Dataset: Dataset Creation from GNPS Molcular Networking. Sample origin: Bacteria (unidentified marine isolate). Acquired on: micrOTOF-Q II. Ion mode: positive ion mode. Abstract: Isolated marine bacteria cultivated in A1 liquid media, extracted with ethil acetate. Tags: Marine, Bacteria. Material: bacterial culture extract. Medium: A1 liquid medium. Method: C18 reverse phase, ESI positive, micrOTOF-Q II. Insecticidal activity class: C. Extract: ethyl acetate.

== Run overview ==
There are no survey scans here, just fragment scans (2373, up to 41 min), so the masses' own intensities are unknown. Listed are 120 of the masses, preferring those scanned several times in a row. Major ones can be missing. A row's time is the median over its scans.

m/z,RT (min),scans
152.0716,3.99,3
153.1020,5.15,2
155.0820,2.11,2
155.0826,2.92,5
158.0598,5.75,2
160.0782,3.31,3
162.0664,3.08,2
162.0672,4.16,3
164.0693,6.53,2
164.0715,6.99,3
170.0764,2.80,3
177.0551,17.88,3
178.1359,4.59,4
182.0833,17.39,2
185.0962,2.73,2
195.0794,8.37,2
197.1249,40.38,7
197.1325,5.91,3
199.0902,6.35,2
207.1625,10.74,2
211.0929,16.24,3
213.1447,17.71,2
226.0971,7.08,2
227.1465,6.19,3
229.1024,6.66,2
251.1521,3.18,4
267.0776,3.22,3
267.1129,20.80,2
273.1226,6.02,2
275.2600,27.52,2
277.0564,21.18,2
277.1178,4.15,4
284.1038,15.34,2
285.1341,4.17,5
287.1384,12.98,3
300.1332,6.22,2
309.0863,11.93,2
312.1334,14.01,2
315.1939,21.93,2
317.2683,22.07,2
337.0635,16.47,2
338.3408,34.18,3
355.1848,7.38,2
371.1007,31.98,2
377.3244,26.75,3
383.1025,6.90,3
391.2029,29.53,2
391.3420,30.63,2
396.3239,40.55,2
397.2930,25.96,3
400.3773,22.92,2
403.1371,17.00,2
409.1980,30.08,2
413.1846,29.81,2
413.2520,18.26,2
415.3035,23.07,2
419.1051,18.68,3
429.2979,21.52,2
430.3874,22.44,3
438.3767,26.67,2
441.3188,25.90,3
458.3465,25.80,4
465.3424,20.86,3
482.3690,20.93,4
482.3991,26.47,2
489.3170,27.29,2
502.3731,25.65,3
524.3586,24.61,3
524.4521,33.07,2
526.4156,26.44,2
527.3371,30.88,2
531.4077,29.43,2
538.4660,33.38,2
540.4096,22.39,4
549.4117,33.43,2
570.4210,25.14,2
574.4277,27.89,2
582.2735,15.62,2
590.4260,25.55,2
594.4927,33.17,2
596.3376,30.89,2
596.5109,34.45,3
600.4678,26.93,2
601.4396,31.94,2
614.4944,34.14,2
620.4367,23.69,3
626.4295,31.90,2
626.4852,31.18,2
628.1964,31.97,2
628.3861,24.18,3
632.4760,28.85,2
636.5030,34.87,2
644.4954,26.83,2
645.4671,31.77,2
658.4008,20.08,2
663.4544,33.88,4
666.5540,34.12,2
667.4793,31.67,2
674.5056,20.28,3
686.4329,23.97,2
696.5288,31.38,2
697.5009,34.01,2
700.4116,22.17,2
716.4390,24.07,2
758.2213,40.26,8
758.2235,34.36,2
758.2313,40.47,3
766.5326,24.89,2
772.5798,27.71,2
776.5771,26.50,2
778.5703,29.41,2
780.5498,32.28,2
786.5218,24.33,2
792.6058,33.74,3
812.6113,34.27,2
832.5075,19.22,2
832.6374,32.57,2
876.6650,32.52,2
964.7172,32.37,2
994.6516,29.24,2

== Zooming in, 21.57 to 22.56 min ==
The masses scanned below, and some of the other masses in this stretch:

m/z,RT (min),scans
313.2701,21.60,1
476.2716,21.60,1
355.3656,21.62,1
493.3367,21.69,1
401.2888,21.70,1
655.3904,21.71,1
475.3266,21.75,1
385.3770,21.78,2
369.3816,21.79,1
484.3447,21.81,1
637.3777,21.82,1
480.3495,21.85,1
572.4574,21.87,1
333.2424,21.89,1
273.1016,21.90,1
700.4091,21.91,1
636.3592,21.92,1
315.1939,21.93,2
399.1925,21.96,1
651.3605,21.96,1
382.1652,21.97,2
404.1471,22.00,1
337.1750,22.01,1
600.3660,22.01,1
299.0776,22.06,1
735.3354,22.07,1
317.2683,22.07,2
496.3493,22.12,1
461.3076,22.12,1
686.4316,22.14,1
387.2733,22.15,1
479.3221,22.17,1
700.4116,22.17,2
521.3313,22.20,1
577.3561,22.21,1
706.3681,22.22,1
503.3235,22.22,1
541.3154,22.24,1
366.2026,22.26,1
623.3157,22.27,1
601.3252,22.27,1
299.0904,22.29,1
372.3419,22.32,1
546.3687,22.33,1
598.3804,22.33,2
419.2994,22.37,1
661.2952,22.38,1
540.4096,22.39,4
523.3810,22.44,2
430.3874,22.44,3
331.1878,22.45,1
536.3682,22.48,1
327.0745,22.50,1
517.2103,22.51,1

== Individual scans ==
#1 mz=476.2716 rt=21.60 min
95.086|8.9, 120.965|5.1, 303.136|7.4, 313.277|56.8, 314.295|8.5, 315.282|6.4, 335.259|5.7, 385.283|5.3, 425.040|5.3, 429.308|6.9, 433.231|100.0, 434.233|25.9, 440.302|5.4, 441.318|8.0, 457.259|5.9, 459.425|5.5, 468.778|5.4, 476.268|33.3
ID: A weak lead: LPE 16:0, C21H44NO7P, [M+Na]+. Confidence 0.57.
Fragment ions: 476.268: precursor | 433.231: C19H39NaO7P+ loss of C2H5N | 385.283: C20H43NaO3P+ loss of CHNO4 | 95.086: C7H11+

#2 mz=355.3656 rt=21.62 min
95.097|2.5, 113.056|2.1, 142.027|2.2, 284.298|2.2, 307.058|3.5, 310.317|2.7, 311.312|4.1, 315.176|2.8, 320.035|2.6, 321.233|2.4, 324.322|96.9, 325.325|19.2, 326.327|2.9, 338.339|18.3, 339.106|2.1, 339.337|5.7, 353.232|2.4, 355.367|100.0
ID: Likely formula C22H46N2O ([M+H]+, ion C22H47N2O+). Confidence 0.95.
Fragment ions: 355.367: precursor | 339.337: C21H43N2O+ loss of CH4 | 338.339: C22H44NO+ loss of NH3 | 324.322: C21H42NO+ loss of CH5N

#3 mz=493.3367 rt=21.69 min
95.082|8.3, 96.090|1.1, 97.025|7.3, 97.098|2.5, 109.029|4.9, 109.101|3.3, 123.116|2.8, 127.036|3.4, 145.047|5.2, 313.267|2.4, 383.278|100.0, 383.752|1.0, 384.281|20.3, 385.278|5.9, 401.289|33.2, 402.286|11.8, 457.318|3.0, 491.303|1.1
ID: Likely formula C25H48O9 ([M+H]+, ion C25H49O9+). Confidence 0.96.
Fragment ions: 401.289: C22H41O6+ loss of C3H8O3 | 383.278: C22H39O5+ | 145.047: C6H9O4+ | 109.029: C6H5O2+
Chance of each structure for C25H48O9 [M+H]+: CCCCCCCCCCCCCCCC(=O)OCC1OC(OCC(O)CO)C(O)C(O)C1O (24%) | CCCCCCCCCCCCCCCC(=O)OCC1OC(OC(CO)CO)C(O)C(O)C1O (in silico) (4%) | something else (72%)

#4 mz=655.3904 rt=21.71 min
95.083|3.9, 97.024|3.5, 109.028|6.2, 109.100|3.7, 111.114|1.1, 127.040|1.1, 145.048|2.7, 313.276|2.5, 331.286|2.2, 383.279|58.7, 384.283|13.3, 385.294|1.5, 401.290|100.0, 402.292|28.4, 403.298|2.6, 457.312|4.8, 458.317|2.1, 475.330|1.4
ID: Tentative composition C31H59O14+.
Fragment ions: 457.312: C25H45O7+ | 401.290: C22H41O6+ | 383.279: C22H39O5+ | 109.028: C6H5O2+

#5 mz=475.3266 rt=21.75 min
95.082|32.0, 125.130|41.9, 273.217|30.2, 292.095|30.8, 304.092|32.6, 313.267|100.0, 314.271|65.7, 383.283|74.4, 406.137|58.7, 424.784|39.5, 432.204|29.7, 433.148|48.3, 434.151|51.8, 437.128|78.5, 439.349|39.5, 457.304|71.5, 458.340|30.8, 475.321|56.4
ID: Tentative composition C25H47O8+. This ion alone may not settle the call. Much of the strong signal is not assigned to this ion.

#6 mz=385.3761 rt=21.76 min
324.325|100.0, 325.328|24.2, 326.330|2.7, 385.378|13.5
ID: Likely formula C23H48N2O2 ([M+H]+, ion C23H49N2O2+). Confidence 0.72.
Fragment ions: 385.378: precursor | 324.325: C21H42NO+ loss of C2H7NO
Chance of each structure for C23H48N2O2 [M+H]+: N,N-dimethyl-3-(octadecanoylamino)propan-1-amine oxide, CCCCCCCCCCCCCCCCCC(=O)NCCC[N+](C)(C)[O-] (49%) | something else (51%)

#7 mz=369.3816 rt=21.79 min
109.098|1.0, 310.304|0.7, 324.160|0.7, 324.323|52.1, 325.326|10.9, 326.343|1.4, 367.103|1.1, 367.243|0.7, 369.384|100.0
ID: Tentative composition C23H49N2O+. Confidence 0.63.
Fragment ions: 369.384: precursor | 324.323: C21H42NO+ loss of C2H7N
Chance of each structure for C23H48N2O [M+H]+: Stearamidopropyl dimethylamine, CCCCCCCCCCCCCCCCCC(=O)NCCCN(C)C (12%) | N-[3-(dimethylamino)propyl]-16-methylheptadecanamide, CC(C)CCCCCCCCCCCCCCC(=O)NCCCN(C)C (9%) | something else (79%)

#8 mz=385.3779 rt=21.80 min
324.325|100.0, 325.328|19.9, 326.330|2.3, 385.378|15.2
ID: Likely formula C23H48N2O2 ([M+H]+, ion C23H49N2O2+). Confidence 0.72.
Fragment ions: 385.378: precursor | 324.325: C21H42NO+ loss of C2H7NO
Chance of each structure for C23H48N2O2 [M+H]+: N,N-dimethyl-3-(octadecanoylamino)propan-1-amine oxide, CCCCCCCCCCCCCCCCCC(=O)NCCC[N+](C)(C)[O-] (49%) | something else (51%)

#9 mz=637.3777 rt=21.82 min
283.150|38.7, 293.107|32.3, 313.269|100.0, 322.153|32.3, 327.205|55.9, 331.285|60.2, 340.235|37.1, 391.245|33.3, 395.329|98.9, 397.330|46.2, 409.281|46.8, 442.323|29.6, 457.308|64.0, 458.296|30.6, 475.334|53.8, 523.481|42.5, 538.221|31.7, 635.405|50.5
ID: Losses from the precursor: C6H12O6 to 457.308, C12H20O10 to 313.269. No confident formula. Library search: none.

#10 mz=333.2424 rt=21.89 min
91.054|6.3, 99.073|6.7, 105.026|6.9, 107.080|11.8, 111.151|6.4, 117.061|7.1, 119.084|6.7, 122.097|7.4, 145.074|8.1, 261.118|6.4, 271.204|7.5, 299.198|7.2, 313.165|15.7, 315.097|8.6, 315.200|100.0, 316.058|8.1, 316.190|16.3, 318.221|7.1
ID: Fragments with one fitting formula: 122.097 C8H12N+, 107.080 C3H11N2O2+. No confident formula. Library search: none.

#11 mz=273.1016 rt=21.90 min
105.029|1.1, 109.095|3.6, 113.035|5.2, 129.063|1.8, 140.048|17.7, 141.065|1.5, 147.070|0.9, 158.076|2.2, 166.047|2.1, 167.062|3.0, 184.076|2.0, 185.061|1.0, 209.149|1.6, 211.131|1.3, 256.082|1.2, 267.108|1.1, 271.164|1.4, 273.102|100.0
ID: Likely formula C18H12N2O ([M+H]+, ion C18H13N2O+). This scan alone may not settle the call. Confidence 0.88.
Fragment ions: 273.102: precursor | 184.076: C12H10NO+ loss of C6H3N | 140.048: C10H6N+
Chance of each structure for C18H12N2O [M+H]+: phenyl(9H-pyrido[3,4-b]indol-1-yl)methanone, O=C(c1ccccc1)c1nccc2c1[nH]c1ccccc12 (10%) | something else (90%)

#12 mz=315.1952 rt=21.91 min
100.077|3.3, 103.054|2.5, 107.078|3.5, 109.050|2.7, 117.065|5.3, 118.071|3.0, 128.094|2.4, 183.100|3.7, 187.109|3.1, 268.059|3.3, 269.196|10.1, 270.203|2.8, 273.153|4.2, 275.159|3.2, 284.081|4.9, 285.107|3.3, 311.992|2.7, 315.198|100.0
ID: Fragments with one fitting formula: 100.077 C5H10NO+. No confident formula. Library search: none.

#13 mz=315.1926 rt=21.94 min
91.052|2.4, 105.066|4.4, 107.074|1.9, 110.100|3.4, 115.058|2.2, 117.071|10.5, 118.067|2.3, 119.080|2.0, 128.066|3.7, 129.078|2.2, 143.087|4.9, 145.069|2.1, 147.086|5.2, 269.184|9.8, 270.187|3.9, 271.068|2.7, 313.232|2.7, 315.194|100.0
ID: Tentative composition C20H27O3+. This scan alone may not settle the call.

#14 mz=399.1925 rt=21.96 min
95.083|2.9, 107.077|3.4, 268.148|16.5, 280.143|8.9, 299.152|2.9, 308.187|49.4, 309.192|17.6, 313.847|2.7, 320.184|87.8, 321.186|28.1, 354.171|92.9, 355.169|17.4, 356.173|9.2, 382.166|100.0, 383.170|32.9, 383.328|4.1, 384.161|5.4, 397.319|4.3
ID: Losses from the precursor: NH3 to 382.166, CH3NO to 354.171. Ranked ion formulas (unconfirmed): C19H31N2O5S+, score 0.23; C22H28ClN4O+, score 0.22; C17H32N2NaO5S+, score 0.11. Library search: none.

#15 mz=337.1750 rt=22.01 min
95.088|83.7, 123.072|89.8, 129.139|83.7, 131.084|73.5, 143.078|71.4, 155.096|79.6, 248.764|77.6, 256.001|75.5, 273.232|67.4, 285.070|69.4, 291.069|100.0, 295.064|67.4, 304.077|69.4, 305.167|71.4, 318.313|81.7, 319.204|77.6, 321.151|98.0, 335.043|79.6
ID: Tentative composition C20H26NaO3+. This ion alone may not settle the call. Much of the strong signal is not assigned to this ion.

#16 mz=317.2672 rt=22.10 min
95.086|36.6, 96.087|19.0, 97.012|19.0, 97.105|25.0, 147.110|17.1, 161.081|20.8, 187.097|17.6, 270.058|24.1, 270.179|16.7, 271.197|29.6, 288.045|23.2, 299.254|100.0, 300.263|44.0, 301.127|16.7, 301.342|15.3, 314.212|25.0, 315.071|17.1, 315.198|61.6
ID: Losses from the precursor: H2O to 299.254. Fragments with one fitting formula: 95.086 C7H11+. No confident formula. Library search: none.

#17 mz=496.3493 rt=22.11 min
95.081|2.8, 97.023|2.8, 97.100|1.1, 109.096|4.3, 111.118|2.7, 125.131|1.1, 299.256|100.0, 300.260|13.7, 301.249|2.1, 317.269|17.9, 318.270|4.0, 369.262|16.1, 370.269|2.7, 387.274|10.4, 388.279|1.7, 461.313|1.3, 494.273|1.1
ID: Likely the lipid MGMG 15:0 (C24H46O9, [M+NH4]+). Confidence 0.76.
Fragment ions: 387.274: C21H39O6+ | 369.262: C21H37O5+ | 317.269: C18H37O4+ | 299.256: C18H35O3+

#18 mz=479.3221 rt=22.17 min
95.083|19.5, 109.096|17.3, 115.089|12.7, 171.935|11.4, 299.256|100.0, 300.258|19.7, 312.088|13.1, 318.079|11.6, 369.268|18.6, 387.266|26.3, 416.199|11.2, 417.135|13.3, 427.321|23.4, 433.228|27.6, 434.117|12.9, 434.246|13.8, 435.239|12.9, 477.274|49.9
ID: Comes out with scan 17, and the two masses fit one molecule, C24H46O9, as [M+NH4]+ there and [M+H]+ here. That would make the ion C24H47O9+.

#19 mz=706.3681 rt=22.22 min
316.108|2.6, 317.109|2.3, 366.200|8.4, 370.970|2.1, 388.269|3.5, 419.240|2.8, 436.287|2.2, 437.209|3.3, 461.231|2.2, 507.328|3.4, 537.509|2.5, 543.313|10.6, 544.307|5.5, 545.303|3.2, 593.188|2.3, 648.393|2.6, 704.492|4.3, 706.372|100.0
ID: Losses from the precursor: C6H10O5 to 544.307. Ranked ion formulas (unconfirmed): C33H56NO15+, score 0.11. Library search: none.

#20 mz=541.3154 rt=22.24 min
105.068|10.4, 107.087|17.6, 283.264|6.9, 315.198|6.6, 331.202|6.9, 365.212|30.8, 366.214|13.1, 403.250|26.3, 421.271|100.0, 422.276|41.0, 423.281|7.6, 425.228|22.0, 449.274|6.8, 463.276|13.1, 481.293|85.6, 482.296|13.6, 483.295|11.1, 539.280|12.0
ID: Tentative composition C30H46NaO7+. Confidence 0.54.
Fragment ions: 463.276: C28H40NaO4+ loss of C2H6O3 | 425.228: C24H34NaO5+ | 403.250: C24H35O5+ | 331.202: C22H28NaO+ | 283.264: C18H35O2+
Chance of each structure for C30H46O7 [M+Na]+: COC(=O)CCC(C)C1CCC2C3C(OC(C)=O)CC4CC(=O)C(C)CC4(C)C3CC(OC(C)=O)C12C (29%) | something else (71%)

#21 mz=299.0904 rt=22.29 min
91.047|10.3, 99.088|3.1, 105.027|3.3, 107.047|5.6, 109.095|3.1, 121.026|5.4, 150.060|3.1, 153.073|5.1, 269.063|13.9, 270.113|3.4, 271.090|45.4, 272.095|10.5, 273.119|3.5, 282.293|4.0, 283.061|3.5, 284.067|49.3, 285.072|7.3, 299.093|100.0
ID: Tentative composition C17H15O5+.

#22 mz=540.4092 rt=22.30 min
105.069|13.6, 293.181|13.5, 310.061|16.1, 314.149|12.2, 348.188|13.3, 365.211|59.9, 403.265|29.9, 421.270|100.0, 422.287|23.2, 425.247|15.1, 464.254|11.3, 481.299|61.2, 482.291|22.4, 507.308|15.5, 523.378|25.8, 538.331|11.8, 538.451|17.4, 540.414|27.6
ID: Losses from the precursor: NH3 to 523.378. No confident formula. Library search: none.

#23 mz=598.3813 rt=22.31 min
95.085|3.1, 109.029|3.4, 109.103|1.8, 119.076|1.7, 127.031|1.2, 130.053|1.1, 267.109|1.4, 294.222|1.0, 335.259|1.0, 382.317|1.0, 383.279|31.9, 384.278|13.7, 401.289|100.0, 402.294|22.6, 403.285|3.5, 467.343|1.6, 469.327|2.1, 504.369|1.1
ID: Tentatively alpha,alpha'-Trehalose 6-palmitate, CCCCCCCCCCCCCCCC(=O)OCC1OC(OC2OC(CO)C(O)C(O)C2O)C(O)C(O)C1O or a related isomer (C28H52O12, [M+NH4]+). Confidence 0.50.
Fragment ions: 401.289: C22H41O6+

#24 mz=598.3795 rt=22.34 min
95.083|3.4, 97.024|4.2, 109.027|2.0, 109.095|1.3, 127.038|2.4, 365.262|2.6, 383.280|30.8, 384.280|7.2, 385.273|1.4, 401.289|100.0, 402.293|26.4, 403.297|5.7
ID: Tentatively alpha,alpha'-Trehalose 6-palmitate, CCCCCCCCCCCCCCCC(=O)OCC1OC(OC2OC(CO)C(O)C(O)C2O)C(O)C(O)C1O or a related isomer (C28H52O12, [M+NH4]+). Confidence 0.51.
Fragment ions: 401.289: C22H41O6+

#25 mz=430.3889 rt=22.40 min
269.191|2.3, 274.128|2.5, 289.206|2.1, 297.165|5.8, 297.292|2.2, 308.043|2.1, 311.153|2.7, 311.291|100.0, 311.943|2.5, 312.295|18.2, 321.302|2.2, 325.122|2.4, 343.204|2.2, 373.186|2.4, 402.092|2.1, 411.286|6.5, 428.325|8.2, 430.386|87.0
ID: Tentatively bis(2-hydroxyethyl)-methyl-(2-octadecanoyloxyethyl)azanium, CCCCCCCCCCCCCCCCCC(=O)OCC[N+](C)(CCO)CCO or a related isomer (C25H52NO4, [M]+). This scan alone may not settle the call. Confidence 0.56.
Fragment ions: 430.386: precursor | 311.291: C20H39O2+

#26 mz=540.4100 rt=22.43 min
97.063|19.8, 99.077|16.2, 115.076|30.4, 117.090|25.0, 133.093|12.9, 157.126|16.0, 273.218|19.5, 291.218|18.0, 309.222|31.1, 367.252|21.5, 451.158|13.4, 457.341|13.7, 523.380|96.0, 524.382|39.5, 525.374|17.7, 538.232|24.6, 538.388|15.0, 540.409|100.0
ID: Losses from the precursor: NH3 to 523.380. Ranked ion formulas (unconfirmed): C34H54NO4+, score 0.10. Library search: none.

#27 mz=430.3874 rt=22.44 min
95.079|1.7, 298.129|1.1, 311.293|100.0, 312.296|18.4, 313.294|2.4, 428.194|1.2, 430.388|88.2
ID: Tentatively bis(2-hydroxyethyl)-methyl-(2-octadecanoyloxyethyl)azanium, CCCCCCCCCCCCCCCCCC(=O)OCC[N+](C)(CCO)CCO or a related isomer (C25H52NO4, [M]+). Confidence 0.62.
Fragment ions: 430.388: precursor | 311.293: C20H39O2+

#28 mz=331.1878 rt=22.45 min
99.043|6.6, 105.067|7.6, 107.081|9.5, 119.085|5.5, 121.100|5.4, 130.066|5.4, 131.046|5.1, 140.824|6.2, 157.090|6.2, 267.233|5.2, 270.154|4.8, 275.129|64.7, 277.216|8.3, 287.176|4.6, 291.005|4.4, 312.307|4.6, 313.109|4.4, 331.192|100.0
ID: Tentative composition C20H27O4+. This scan alone may not settle the call. Confidence 0.69.
Fragment ions: 331.192: precursor | 275.129: C16H19O4+ loss of C4H8 | 121.100: C9H13+ | 119.085: C9H11+ | 99.043: C5H7O2+

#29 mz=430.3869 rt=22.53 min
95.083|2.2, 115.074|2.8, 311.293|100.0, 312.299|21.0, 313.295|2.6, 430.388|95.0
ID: Tentatively bis(2-hydroxyethyl)-methyl-(2-octadecanoyloxyethyl)azanium, CCCCCCCCCCCCCCCCCC(=O)OCC[N+](C)(CCO)CCO or a related isomer (C25H52NO4, [M]+). Confidence 0.62.
Fragment ions: 430.388: precursor | 311.293: C20H39O2+

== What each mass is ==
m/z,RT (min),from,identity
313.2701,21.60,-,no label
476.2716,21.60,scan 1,"tentatively LPE 16:0, C21H44NO7P [M+Na]+"
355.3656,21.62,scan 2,probably C22H46N2O [M+H]+
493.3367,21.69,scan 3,probably C25H48O9 [M+H]+
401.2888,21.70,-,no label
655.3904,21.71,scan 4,tentatively C31H59O14+
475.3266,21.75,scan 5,tentatively C25H47O8+ (the spectrum may be mixed)
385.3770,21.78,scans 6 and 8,probably C23H48N2O2 [M+H]+
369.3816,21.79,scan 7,tentatively C23H49N2O+
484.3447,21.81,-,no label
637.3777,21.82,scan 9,no label
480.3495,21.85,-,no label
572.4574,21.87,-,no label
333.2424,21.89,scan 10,no label
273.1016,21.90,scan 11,probably C18H12N2O [M+H]+
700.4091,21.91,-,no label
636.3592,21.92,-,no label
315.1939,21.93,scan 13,tentatively C20H27O3+
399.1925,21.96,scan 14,no label
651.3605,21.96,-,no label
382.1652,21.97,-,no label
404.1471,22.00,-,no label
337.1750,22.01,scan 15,tentatively C20H26NaO3+ (the spectrum may be mixed)
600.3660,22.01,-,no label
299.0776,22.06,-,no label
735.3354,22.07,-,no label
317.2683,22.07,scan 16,no label
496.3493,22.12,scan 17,"likely MGMG 15:0, C24H46O9 [M+NH4]+"
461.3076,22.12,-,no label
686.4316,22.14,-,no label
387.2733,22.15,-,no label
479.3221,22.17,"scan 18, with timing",probably [M+H]+ of the molecule that gives 496.3493 (likely MGMG 15:0)
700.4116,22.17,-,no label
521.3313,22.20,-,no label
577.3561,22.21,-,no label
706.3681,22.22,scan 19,no label
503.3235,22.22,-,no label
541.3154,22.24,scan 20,tentatively C30H46NaO7+
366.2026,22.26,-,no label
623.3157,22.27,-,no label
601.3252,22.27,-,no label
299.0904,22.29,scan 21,tentatively C17H15O5+
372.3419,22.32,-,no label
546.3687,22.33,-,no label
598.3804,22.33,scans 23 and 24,"tentatively alpha,alpha'-Trehalose 6-palmitate or an isomer, C28H52O12 [M+NH4]+"
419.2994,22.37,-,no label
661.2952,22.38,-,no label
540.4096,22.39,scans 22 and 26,no label
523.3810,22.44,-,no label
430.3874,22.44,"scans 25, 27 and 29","tentatively bis(2-hydroxyethyl)-methyl-(2-octadecanoyloxyethyl)azanium or an isomer, C25H52NO4 [M]+, usually a lab contaminant"
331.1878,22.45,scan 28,tentatively C20H27O4+
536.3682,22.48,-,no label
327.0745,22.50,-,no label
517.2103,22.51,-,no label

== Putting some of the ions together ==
- At 22.12 min, 2 masses probably come from one molecule, likely MGMG 15:0 (C24H46O9): 496.3493 [M+NH4]+ and 479.3221 [M+H]+.